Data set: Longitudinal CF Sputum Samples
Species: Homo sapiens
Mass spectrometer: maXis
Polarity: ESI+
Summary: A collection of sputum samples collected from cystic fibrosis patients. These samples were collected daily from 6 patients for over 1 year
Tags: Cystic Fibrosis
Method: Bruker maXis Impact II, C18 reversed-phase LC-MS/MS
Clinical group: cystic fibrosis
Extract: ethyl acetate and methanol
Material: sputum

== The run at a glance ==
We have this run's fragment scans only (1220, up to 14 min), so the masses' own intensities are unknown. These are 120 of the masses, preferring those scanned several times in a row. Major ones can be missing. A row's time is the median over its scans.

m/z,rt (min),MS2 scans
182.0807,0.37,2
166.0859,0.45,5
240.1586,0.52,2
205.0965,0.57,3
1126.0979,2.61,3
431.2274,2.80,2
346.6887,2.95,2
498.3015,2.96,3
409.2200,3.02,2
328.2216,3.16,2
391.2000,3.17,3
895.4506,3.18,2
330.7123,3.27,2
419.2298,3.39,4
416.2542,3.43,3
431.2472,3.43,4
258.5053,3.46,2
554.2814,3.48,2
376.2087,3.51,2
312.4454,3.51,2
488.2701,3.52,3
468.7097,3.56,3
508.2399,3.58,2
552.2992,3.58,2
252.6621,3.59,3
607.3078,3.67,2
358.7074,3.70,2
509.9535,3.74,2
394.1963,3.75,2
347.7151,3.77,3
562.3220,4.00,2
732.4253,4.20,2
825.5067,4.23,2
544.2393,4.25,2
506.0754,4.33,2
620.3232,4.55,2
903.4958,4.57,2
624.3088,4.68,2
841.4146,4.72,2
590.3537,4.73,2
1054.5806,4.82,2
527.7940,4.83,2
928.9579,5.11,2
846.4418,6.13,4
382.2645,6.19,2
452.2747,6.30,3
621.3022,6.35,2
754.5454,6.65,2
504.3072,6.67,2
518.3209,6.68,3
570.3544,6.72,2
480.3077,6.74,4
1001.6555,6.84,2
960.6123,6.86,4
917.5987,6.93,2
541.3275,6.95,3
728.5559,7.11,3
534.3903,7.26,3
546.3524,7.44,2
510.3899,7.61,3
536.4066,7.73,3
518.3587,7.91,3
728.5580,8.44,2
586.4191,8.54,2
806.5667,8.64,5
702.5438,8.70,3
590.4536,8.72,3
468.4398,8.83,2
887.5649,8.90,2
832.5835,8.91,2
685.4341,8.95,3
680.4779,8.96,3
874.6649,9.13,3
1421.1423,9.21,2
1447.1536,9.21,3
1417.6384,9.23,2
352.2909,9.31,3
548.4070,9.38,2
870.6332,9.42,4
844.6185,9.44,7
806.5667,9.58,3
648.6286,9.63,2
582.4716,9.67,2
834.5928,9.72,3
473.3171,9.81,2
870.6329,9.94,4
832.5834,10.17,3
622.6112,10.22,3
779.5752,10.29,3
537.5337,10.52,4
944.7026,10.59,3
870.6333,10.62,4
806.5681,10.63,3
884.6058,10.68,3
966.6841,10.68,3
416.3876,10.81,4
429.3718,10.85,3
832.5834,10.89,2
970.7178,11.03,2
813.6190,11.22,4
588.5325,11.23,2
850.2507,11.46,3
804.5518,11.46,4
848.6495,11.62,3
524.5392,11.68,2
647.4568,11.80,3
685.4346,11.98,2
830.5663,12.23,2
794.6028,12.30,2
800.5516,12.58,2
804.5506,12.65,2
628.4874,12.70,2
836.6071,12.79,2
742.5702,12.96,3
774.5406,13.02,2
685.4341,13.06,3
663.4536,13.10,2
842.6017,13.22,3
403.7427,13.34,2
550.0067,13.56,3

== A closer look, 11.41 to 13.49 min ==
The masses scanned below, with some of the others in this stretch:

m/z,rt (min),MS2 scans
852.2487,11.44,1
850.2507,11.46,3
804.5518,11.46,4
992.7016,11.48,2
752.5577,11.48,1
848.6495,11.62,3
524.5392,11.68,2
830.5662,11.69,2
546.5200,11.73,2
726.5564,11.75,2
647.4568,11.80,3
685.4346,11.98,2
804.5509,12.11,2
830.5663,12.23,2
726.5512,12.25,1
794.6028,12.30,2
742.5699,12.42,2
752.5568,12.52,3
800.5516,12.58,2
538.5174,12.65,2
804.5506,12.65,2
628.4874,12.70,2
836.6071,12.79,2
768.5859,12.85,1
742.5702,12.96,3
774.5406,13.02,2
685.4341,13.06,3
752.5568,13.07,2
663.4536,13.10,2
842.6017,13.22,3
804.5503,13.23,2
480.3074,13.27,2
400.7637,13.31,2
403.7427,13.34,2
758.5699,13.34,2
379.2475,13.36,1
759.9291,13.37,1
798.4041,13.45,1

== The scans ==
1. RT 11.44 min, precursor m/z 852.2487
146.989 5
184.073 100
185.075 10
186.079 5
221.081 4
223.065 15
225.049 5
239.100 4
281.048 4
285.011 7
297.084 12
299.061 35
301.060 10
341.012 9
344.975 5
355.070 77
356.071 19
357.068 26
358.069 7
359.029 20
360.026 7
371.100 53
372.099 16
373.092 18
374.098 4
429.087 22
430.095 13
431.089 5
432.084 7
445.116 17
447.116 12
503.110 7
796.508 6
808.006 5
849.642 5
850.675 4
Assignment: Reads as siloxane background ion. Estimated probability 0.95.

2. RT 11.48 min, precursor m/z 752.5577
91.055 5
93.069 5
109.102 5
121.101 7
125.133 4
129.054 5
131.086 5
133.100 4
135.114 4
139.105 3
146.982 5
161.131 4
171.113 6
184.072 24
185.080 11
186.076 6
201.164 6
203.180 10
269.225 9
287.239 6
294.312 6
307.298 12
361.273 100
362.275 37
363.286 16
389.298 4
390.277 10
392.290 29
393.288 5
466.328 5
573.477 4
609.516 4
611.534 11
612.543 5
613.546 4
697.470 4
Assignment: The ion is C43H79NO7P+. Estimated probability 1.00. Class: Glycerophospholipids.
Assigned peaks:
  93.069 C7H9+
  109.102 C8H13+
  121.101 C9H13+
  129.054 C6H9O3+
  131.086 C10H11+
  184.072 C5H15NO4P+
  185.080 C9H13O4+
  269.225 C20H29+
  307.298 C21H39O+
  361.273 C23H37O3+
  390.277 C27H36NO+
  392.290 C24H40O4+•
  466.328 C23H49NO6P+

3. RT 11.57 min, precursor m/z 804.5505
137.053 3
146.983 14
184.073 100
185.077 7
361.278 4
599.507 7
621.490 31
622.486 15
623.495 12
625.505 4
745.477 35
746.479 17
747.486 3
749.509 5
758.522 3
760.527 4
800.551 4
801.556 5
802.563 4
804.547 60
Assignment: The ion is C44H80NNaO8P+. Estimated probability 0.98. Class: Glycerophospholipids.
Assigned peaks:
  146.983 C4H4O4P+
  745.477 C41H71NaO8P+ loss of C3H9N
  749.509 C43H74O8P+
  804.547 C44H80NNaO8P+ precursor

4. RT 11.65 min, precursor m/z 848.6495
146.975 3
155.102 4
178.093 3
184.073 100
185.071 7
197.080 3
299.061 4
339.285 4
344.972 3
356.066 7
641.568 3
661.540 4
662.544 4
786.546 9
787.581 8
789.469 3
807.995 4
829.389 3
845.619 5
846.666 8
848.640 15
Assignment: Level 3: PC O-42:6 | C50H90NO7P | [M+H]+. Only the total of carbons and double bonds is known.
Assigned peaks:
  184.073 C5H15NO4P+
  848.640 C50H91NO7P+ precursor

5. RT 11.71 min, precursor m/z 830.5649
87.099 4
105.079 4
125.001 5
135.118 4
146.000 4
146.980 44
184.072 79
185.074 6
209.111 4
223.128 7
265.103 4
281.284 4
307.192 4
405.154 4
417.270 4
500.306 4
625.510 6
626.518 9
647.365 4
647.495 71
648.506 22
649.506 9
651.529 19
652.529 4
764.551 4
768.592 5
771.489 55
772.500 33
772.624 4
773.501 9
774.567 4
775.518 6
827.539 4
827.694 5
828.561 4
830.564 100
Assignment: The ion is C46H82NNaO8P+. Estimated probability 0.94. Class: Glycerophospholipids.
Assigned peaks:
  146.000 C4H5NO3P+
  146.980 C2H5NaO4P+
  265.103 C12H18NaO5+
  647.365 C34H57NaO8P+
  647.495 C34H73NaO7P+
  648.506 C37H72NNaO4P+
  652.529 C42H70NO4+
  771.489 C43H73NaO8P+ loss of C3H9N
  772.500 C43H74NaO8P+•

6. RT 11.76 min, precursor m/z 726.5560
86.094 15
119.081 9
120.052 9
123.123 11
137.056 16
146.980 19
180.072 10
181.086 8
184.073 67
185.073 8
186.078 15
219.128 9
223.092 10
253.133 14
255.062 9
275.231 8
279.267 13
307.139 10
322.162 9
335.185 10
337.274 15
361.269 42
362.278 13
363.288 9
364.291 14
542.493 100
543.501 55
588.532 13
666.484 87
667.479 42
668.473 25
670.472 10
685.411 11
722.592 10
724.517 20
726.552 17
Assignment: Fragments with one fitting formula: 119.081 C4H11N2O2+. Formula: undetermined. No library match.

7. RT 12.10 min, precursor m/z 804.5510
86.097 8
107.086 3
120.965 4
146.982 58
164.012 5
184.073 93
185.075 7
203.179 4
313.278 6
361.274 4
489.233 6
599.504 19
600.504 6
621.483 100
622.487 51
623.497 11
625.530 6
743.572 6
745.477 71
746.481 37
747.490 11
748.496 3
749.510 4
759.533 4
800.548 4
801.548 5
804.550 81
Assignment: The ion is C44H80NNaO8P+. Estimated probability 0.98. Class: Glycerophospholipids.
Assigned peaks:
  86.097 C5H12N+
  203.179 C15H23+
  599.504 C42H65NO+•
  745.477 C41H71NaO8P+ loss of C3H9N
  746.481 C41H72NaO8P+•
  747.490 C41H73NaO8P+ loss of C3H7N
  749.510 C43H74O8P+
  804.550 C44H80NNaO8P+ precursor

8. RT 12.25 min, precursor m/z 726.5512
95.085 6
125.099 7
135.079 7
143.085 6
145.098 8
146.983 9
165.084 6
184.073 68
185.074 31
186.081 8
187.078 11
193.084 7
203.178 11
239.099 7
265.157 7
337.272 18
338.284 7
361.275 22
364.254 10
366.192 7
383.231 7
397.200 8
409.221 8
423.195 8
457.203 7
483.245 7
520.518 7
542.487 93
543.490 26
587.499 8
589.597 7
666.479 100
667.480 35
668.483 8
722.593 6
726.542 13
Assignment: Fragments with one fitting formula: 143.085 C11H11+, 95.085 C7H11+. Formula: undetermined. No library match.

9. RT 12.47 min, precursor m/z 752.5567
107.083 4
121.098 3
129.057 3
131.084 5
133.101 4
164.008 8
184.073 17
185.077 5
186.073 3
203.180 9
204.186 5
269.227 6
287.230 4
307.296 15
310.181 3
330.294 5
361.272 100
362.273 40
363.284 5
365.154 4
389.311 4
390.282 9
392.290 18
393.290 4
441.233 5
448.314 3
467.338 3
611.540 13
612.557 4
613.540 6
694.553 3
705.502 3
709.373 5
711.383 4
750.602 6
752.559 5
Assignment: The ion is C43H79NO7P+. Estimated probability 0.99. Class: Glycerophospholipids.
Assigned peaks:
  184.073 C5H15NO4P+
  361.272 C23H37O3+
  392.290 C24H40O4+•
  752.559 C43H79NO7P+ precursor

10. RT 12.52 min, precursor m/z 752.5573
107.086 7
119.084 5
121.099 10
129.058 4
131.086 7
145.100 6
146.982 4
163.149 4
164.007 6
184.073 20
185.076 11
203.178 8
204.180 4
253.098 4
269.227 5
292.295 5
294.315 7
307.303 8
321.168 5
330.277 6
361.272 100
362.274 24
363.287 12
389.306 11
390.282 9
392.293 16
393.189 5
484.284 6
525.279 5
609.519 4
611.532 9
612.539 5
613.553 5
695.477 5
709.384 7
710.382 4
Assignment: The ion is C43H79NO7P+. Estimated probability 0.98. Class: Glycerophospholipids.
Assigned peaks:
  107.086 C8H11+
  131.086 C10H11+
  184.073 C5H15NO4P+
  203.178 C15H23+
  253.098 C13H18O3P+
  294.315 C20H40N+
  361.272 C23H37O3+
  363.287 C23H39O3+
  389.306 C28H39N+•
  392.293 C27H38NO+
  609.519 C34H74O6P+
  613.553 C41H73O3+

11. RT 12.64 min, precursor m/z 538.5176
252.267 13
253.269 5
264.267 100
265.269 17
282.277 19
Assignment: Cer 18:1;O2/16:0, C34H67NO3, [M+H]+; ceramide by its class-specific fragments. Double-bond positions are not determined.
Assigned peaks:
  252.267 C17H34N+
  264.267 C18H34N+

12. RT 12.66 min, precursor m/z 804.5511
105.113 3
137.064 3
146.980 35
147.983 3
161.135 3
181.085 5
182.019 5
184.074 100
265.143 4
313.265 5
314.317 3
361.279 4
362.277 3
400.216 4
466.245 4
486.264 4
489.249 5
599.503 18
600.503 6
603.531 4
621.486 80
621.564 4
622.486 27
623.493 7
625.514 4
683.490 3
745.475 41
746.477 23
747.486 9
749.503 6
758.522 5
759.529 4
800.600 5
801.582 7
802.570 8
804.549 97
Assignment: The ion is C44H80NNaO8P+. Estimated probability 0.98. Class: Glycerophospholipids.
Assigned peaks:
  146.980 C2H5NaO4P+
  181.085 C10H13O3+
  621.486 C41H65O4+
  745.475 C41H71NaO8P+ loss of C3H9N
  804.549 C44H80NNaO8P+ precursor

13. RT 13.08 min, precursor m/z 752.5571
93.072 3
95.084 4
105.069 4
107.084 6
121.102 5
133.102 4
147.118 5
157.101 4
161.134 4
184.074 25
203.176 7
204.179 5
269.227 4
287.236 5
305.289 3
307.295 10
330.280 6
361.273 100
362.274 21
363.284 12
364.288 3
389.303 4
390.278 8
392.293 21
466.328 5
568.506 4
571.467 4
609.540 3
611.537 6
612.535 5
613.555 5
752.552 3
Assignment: The ion is C43H79NO7P+. Estimated probability 1.00. Class: Glycerophospholipids.
Assigned peaks:
  105.069 C8H9+
  107.084 C8H11+
  121.102 C9H13+
  287.236 C20H31O+
  361.273 C23H37O3+
  390.278 C27H36NO+
  392.293 C27H38NO+
  466.328 C23H49NO6P+
  568.506 C38H66NO2+
  611.537 C41H71O3+
  613.555 C41H73O3+
  752.552 C43H79NO7P+ precursor

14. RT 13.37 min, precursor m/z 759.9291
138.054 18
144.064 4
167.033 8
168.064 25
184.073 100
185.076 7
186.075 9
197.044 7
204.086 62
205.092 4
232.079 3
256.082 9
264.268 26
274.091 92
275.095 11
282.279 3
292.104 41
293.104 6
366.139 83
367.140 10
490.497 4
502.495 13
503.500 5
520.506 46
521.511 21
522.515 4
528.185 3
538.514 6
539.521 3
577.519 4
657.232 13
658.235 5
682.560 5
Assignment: Fragments with one fitting formula: 168.064 C8H10NO3+, 138.054 C7H8NO2+. Formula: undetermined. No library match.

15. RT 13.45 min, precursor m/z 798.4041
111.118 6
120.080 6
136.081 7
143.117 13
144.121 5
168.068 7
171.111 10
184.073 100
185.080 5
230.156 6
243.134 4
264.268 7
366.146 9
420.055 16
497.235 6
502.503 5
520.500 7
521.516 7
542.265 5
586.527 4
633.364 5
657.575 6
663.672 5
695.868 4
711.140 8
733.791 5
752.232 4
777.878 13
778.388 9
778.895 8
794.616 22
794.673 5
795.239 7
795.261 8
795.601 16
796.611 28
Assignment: Fragments with one fitting formula: 143.117 C7H15N2O+, 120.080 C8H10N+. Formula: undetermined. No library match.

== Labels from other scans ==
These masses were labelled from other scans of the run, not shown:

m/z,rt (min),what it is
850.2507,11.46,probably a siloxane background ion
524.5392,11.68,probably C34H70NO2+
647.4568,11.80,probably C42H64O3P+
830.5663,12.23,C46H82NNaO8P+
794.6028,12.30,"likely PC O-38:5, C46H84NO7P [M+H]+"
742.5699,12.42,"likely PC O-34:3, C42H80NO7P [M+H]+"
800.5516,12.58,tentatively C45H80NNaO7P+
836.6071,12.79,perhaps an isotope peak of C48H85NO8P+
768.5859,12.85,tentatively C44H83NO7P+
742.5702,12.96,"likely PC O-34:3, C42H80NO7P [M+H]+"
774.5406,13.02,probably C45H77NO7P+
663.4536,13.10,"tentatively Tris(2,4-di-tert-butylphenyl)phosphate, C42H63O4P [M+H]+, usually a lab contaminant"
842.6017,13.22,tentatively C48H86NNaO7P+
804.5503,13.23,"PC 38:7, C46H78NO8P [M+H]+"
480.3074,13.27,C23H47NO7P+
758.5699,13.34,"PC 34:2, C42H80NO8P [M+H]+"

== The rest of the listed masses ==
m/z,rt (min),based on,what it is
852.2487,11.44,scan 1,probably a siloxane background ion
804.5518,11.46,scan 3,C44H80NNaO8P+
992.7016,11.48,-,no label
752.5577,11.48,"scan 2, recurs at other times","C43H79NO7P+ (perhaps background, or a peak's tail)"
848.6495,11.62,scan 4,"PC O-42:6, C50H90NO7P [M+H]+"
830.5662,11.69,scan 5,C46H82NNaO8P+
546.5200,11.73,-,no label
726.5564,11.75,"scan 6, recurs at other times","no label (perhaps background, or a peak's tail)"
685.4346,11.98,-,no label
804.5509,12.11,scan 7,C44H80NNaO8P+
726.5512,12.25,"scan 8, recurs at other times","no label (perhaps background, or a peak's tail)"
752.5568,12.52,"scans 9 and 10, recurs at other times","C43H79NO7P+ (perhaps background, or a peak's tail)"
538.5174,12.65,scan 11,"Cer 18:1;O2/16:0, C34H67NO3 [M+H]+"
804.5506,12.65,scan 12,C44H80NNaO8P+
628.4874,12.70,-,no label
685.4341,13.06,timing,"probably [M+Na]+ of the molecule that gives 663.4536 (tentatively Tris(2,4-di-tert-butylphenyl)phosphate), usually a lab contaminant"
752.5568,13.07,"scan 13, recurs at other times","C43H79NO7P+ (perhaps background, or a peak's tail)"
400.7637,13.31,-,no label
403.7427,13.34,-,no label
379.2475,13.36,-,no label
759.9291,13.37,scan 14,no label
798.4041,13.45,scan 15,no label

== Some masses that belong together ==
- At 13.10 min, 2 masses probably come from one molecule, tentatively Tris(2,4-di-tert-butylphenyl)phosphate (C42H63O4P), usually a lab contaminant: 663.4536 [M+H]+ and 685.4341 [M+Na]+.